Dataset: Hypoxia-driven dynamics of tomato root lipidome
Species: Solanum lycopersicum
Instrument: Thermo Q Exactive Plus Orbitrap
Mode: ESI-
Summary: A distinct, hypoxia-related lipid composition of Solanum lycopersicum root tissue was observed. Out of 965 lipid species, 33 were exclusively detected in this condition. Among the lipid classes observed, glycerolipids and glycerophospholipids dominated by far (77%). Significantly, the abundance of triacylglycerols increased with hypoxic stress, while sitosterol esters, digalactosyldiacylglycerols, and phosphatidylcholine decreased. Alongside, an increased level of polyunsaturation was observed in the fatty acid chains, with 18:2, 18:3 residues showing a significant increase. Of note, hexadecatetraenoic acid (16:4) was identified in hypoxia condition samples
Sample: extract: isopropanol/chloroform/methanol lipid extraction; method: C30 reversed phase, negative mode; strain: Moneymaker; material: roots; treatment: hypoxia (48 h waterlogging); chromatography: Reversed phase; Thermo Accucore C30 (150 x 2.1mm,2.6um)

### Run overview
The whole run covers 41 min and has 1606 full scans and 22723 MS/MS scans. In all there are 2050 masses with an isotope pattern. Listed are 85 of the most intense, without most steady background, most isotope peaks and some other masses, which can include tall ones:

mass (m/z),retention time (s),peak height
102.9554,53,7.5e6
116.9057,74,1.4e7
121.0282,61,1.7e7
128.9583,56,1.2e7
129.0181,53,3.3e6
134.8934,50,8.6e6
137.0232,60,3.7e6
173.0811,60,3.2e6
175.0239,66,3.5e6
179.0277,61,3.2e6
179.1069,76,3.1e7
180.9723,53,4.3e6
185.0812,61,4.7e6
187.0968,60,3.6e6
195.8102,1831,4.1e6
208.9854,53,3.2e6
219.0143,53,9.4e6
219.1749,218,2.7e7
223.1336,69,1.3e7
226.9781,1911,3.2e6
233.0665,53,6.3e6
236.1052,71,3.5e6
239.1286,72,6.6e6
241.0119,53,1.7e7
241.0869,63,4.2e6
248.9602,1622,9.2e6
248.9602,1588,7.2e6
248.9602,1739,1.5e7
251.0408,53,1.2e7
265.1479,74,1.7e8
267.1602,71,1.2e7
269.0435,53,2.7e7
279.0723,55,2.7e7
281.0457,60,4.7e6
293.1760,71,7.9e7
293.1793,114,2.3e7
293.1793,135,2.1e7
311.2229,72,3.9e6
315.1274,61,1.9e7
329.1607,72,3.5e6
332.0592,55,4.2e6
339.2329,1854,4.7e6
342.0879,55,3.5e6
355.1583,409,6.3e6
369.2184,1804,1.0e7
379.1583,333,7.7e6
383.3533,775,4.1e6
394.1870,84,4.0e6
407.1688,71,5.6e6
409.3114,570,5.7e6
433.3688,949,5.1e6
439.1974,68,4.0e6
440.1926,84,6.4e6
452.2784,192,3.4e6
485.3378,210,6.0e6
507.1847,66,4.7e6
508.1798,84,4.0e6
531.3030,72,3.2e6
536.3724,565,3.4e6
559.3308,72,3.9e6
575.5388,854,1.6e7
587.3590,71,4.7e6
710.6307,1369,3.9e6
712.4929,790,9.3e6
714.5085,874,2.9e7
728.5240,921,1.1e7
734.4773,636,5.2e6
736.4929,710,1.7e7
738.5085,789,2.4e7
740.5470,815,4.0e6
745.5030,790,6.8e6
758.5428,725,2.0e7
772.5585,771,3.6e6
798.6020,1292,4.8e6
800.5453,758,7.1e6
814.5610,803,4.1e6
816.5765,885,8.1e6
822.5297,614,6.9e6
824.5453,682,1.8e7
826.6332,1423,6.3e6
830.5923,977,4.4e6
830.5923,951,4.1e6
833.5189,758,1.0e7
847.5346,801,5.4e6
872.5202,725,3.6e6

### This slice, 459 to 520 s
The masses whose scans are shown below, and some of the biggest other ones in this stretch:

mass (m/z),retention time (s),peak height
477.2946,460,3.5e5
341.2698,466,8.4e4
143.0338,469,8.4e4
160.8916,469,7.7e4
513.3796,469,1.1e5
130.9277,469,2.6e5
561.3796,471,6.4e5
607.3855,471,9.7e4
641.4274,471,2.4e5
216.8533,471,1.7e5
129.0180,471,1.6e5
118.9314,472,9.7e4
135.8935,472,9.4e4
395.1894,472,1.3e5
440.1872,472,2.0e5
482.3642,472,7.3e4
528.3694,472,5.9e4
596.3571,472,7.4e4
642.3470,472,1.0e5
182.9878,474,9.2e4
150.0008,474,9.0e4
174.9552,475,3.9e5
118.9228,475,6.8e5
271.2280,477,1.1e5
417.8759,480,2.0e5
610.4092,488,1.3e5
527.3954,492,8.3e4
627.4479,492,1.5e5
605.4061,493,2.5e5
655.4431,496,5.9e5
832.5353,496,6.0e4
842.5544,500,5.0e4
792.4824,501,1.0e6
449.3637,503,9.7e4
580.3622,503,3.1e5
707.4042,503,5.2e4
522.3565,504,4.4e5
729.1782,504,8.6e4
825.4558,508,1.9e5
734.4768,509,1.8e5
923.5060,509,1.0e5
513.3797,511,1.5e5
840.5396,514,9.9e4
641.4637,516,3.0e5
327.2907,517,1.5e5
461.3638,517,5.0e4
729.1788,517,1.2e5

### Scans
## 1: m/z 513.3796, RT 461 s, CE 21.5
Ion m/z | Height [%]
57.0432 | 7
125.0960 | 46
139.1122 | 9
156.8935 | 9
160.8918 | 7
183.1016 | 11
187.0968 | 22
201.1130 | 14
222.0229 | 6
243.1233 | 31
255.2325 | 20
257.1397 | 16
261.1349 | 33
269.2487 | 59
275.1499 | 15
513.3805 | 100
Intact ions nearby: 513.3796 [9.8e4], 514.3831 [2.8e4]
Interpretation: Best ion formula, uncertain: C29H53O7-.
Fragment ions:
- 139.1122 C9H15O-
- 183.1016 C10H15O3-
- 187.0968 C9H15O4-
- 201.1130 C10H17O4-
- 243.1233 C12H19O5-
- 255.2325 C16H31O2-
- 257.1397 C13H21O5-
- 261.1349 C12H21O6-
- 269.2487 C17H33O2-
- 275.1499 C13H23O6-
- 513.3805 C29H53O7- (precursor)

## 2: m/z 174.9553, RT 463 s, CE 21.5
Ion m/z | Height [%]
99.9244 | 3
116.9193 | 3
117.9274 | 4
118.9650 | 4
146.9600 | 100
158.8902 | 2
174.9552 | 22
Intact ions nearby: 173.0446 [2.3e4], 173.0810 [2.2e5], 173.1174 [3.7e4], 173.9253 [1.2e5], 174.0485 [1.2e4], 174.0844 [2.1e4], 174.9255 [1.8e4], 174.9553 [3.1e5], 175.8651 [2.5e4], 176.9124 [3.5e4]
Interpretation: Reads as inorganic or metal-containing ion. Estimated probability 0.80.

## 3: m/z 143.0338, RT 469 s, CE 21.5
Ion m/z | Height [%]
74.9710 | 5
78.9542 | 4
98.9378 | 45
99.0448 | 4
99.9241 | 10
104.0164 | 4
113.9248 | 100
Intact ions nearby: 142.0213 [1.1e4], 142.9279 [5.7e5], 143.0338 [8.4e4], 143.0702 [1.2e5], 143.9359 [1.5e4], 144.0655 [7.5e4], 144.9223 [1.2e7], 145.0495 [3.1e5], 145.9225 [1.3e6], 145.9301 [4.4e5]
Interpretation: Reads as inorganic or metal-containing ion. Estimated probability 0.80. The spectrum may be mixed.

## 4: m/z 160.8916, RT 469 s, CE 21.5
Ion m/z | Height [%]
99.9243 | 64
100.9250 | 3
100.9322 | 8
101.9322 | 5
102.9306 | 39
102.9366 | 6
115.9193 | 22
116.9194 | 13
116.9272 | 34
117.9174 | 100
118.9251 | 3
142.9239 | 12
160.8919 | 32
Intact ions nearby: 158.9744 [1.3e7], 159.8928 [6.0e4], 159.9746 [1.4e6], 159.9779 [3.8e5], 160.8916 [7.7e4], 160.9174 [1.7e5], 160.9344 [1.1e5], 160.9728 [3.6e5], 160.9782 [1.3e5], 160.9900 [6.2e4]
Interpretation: Reads as inorganic or metal-containing ion. Estimated probability 0.80. The spectrum may be mixed.

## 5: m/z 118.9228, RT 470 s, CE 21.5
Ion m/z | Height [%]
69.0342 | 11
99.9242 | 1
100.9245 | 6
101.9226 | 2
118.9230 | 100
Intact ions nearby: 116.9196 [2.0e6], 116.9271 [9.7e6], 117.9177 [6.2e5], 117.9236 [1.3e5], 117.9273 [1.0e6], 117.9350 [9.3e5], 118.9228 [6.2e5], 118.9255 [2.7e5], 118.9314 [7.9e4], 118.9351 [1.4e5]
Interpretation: Reads as inorganic or metal-containing ion. A better scan would help confirm this. Estimated probability 0.78.

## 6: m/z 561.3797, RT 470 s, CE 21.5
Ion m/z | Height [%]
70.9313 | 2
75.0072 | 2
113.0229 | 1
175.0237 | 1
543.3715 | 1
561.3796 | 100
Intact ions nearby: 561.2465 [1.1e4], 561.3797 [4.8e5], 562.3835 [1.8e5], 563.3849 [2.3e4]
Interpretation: Likely formula C33H54O7 ([M-H]-, ion C33H53O7-).

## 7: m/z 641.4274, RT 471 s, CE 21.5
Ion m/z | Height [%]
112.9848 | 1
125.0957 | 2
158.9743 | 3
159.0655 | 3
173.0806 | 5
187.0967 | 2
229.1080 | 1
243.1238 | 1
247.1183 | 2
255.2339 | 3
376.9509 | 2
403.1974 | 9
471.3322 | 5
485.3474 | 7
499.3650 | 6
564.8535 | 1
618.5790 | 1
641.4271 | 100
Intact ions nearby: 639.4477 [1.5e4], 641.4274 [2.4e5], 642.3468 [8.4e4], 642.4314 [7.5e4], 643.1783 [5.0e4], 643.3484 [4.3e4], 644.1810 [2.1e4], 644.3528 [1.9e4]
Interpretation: Best ion formula, uncertain: C35H61O10-.
Fragment ions:
- 159.0655 C7H11O4-
- 187.0967 C9H15O4-
- 229.1080 C11H17O5-
- 243.1238 C12H19O5-
- 247.1183 C11H19O6-
- 403.1974 C19H31O9-
- 471.3322 C26H47O7-
- 485.3474 C27H49O7-
- 499.3650 C28H51O7-
- 641.4271 C35H61O10- (precursor)

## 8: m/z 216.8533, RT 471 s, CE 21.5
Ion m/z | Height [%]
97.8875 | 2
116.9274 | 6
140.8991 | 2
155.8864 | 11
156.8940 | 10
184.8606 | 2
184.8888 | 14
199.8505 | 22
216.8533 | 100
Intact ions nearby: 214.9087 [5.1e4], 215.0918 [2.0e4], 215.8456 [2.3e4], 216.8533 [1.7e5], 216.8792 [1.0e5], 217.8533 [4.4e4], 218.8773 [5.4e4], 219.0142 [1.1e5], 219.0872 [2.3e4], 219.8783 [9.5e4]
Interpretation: Reads as inorganic or metal-containing ion. Estimated probability 0.80.

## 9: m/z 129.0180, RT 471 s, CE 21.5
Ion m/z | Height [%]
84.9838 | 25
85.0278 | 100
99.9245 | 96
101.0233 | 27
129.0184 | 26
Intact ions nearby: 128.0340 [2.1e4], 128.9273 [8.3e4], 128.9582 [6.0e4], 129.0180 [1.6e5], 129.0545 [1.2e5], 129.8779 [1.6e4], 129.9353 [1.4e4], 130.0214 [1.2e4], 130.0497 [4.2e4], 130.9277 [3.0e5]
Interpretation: Reads as inorganic or metal-containing ion. Estimated probability 0.80. The spectrum may be mixed.

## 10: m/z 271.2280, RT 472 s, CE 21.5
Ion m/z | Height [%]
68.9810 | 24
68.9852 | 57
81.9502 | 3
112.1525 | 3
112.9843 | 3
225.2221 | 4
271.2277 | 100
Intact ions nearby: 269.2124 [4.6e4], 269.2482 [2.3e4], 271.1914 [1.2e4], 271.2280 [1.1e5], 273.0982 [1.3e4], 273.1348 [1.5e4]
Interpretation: Best ion formula, uncertain: C16H31O3-. A better scan would help confirm this.

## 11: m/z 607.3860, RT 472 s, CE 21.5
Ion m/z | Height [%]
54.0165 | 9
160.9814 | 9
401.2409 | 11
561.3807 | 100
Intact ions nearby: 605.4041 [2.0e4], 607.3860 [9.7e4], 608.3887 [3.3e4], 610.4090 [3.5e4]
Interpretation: Elutes with scan 6, and together they fit one molecule, C33H54O7, as [M-H]- there and [M+HCOO]- here. The ion is then C34H55O9-.
Fragment ions:
- 561.3807 C33H53O7-

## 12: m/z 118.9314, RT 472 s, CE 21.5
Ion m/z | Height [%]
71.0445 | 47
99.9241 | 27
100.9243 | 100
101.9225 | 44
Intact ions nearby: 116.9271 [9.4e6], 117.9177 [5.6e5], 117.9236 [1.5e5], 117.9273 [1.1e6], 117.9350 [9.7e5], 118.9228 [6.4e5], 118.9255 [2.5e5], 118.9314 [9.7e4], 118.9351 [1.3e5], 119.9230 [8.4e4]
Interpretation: Reads as inorganic or metal-containing ion. Estimated probability 0.80. The spectrum may be mixed.

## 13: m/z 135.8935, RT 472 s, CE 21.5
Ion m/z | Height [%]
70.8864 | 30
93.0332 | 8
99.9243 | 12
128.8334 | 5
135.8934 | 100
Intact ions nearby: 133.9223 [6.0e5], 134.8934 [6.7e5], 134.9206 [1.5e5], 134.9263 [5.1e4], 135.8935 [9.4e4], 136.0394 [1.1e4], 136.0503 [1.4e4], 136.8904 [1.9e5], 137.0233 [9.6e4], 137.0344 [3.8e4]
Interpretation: Reads as inorganic or metal-containing ion. Estimated probability 0.65.

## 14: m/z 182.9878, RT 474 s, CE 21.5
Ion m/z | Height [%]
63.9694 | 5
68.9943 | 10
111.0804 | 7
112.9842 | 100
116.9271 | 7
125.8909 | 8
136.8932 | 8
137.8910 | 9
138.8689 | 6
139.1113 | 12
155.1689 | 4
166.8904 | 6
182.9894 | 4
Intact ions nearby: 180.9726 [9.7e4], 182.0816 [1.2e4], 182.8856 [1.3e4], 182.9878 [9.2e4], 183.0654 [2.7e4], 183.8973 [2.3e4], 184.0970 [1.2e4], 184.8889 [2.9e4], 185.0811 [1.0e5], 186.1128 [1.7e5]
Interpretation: Reads as inorganic or metal-containing ion. Estimated probability 0.80.

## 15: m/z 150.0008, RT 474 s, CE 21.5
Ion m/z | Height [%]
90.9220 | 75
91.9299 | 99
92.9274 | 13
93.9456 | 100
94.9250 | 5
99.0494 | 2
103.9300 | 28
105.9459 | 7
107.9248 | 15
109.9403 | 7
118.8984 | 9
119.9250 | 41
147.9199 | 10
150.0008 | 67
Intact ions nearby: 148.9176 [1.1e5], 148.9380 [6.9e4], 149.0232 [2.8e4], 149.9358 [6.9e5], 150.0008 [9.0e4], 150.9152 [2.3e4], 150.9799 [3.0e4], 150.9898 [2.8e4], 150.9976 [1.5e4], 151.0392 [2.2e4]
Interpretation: Reads as inorganic or metal-containing ion. Estimated probability 0.80. The spectrum may be mixed.

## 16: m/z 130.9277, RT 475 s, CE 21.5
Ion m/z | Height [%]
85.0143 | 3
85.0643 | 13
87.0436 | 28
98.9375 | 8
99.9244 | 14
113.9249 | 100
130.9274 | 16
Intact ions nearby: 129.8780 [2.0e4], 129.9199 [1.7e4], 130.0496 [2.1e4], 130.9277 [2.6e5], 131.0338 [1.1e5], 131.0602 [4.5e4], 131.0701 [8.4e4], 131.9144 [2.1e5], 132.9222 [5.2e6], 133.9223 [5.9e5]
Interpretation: Reads as inorganic or metal-containing ion. Estimated probability 0.80.

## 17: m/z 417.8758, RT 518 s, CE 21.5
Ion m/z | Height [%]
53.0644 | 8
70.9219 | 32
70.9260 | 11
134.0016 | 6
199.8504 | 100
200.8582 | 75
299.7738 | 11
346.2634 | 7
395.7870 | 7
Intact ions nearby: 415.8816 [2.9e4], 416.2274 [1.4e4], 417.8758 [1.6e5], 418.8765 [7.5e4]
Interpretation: Reads as inorganic or metal-containing ion. Estimated probability 0.80.

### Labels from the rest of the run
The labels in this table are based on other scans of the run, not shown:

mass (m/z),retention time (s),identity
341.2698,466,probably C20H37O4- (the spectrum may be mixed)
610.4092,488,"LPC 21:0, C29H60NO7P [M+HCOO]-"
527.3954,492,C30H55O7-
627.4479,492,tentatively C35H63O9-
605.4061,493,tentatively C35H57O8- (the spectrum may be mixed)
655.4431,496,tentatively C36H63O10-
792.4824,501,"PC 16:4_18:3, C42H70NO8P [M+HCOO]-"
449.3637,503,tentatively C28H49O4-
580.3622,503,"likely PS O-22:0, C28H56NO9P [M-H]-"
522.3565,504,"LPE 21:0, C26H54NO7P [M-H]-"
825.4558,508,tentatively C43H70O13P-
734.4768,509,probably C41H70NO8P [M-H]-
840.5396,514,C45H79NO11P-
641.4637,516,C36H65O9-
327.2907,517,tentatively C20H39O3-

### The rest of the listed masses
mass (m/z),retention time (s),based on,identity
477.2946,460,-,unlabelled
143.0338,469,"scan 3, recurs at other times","probably an inorganic or metal-containing ion (perhaps background, or a peak's tail)"
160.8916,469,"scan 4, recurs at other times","probably an inorganic or metal-containing ion (perhaps background, or a peak's tail)"
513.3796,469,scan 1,tentatively C29H53O7-
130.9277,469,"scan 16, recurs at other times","probably an inorganic or metal-containing ion (perhaps background, or a peak's tail)"
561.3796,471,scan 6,probably C33H54O7 [M-H]-
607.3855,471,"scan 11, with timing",probably [M+HCOO]- of the molecule that gives 561.3796 (C33H54O7)
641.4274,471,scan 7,tentatively C35H61O10-
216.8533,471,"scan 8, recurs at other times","probably an inorganic or metal-containing ion (perhaps background, or a peak's tail)"
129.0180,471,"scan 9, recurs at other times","probably an inorganic or metal-containing ion (perhaps background, or a peak's tail)"
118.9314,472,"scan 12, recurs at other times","probably an inorganic or metal-containing ion (perhaps background, or a peak's tail)"
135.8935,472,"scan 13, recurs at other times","probably an inorganic or metal-containing ion (perhaps background, or a peak's tail)"
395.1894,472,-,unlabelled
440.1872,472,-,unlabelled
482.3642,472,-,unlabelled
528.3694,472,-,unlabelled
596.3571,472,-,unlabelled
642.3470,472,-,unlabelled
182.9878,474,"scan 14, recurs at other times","probably an inorganic or metal-containing ion (perhaps background, or a peak's tail)"
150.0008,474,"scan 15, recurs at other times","probably an inorganic or metal-containing ion (perhaps background, or a peak's tail)"
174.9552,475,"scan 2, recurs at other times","probably an inorganic or metal-containing ion (perhaps background, or a peak's tail)"
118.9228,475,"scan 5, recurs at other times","probably an inorganic or metal-containing ion (perhaps background, or a peak's tail)"
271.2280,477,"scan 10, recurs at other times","tentatively C16H31O3- (perhaps background, or a peak's tail)"
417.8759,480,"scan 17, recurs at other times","probably an inorganic or metal-containing ion (perhaps background, or a peak's tail)"
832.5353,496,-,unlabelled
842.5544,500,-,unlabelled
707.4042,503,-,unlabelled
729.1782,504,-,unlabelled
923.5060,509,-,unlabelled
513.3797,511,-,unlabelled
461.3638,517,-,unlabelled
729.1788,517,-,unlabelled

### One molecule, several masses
- At 471 s, 2 masses probably come from one molecule, C33H54O7: 561.3796 [M-H]- and 607.3855 [M+HCOO]-.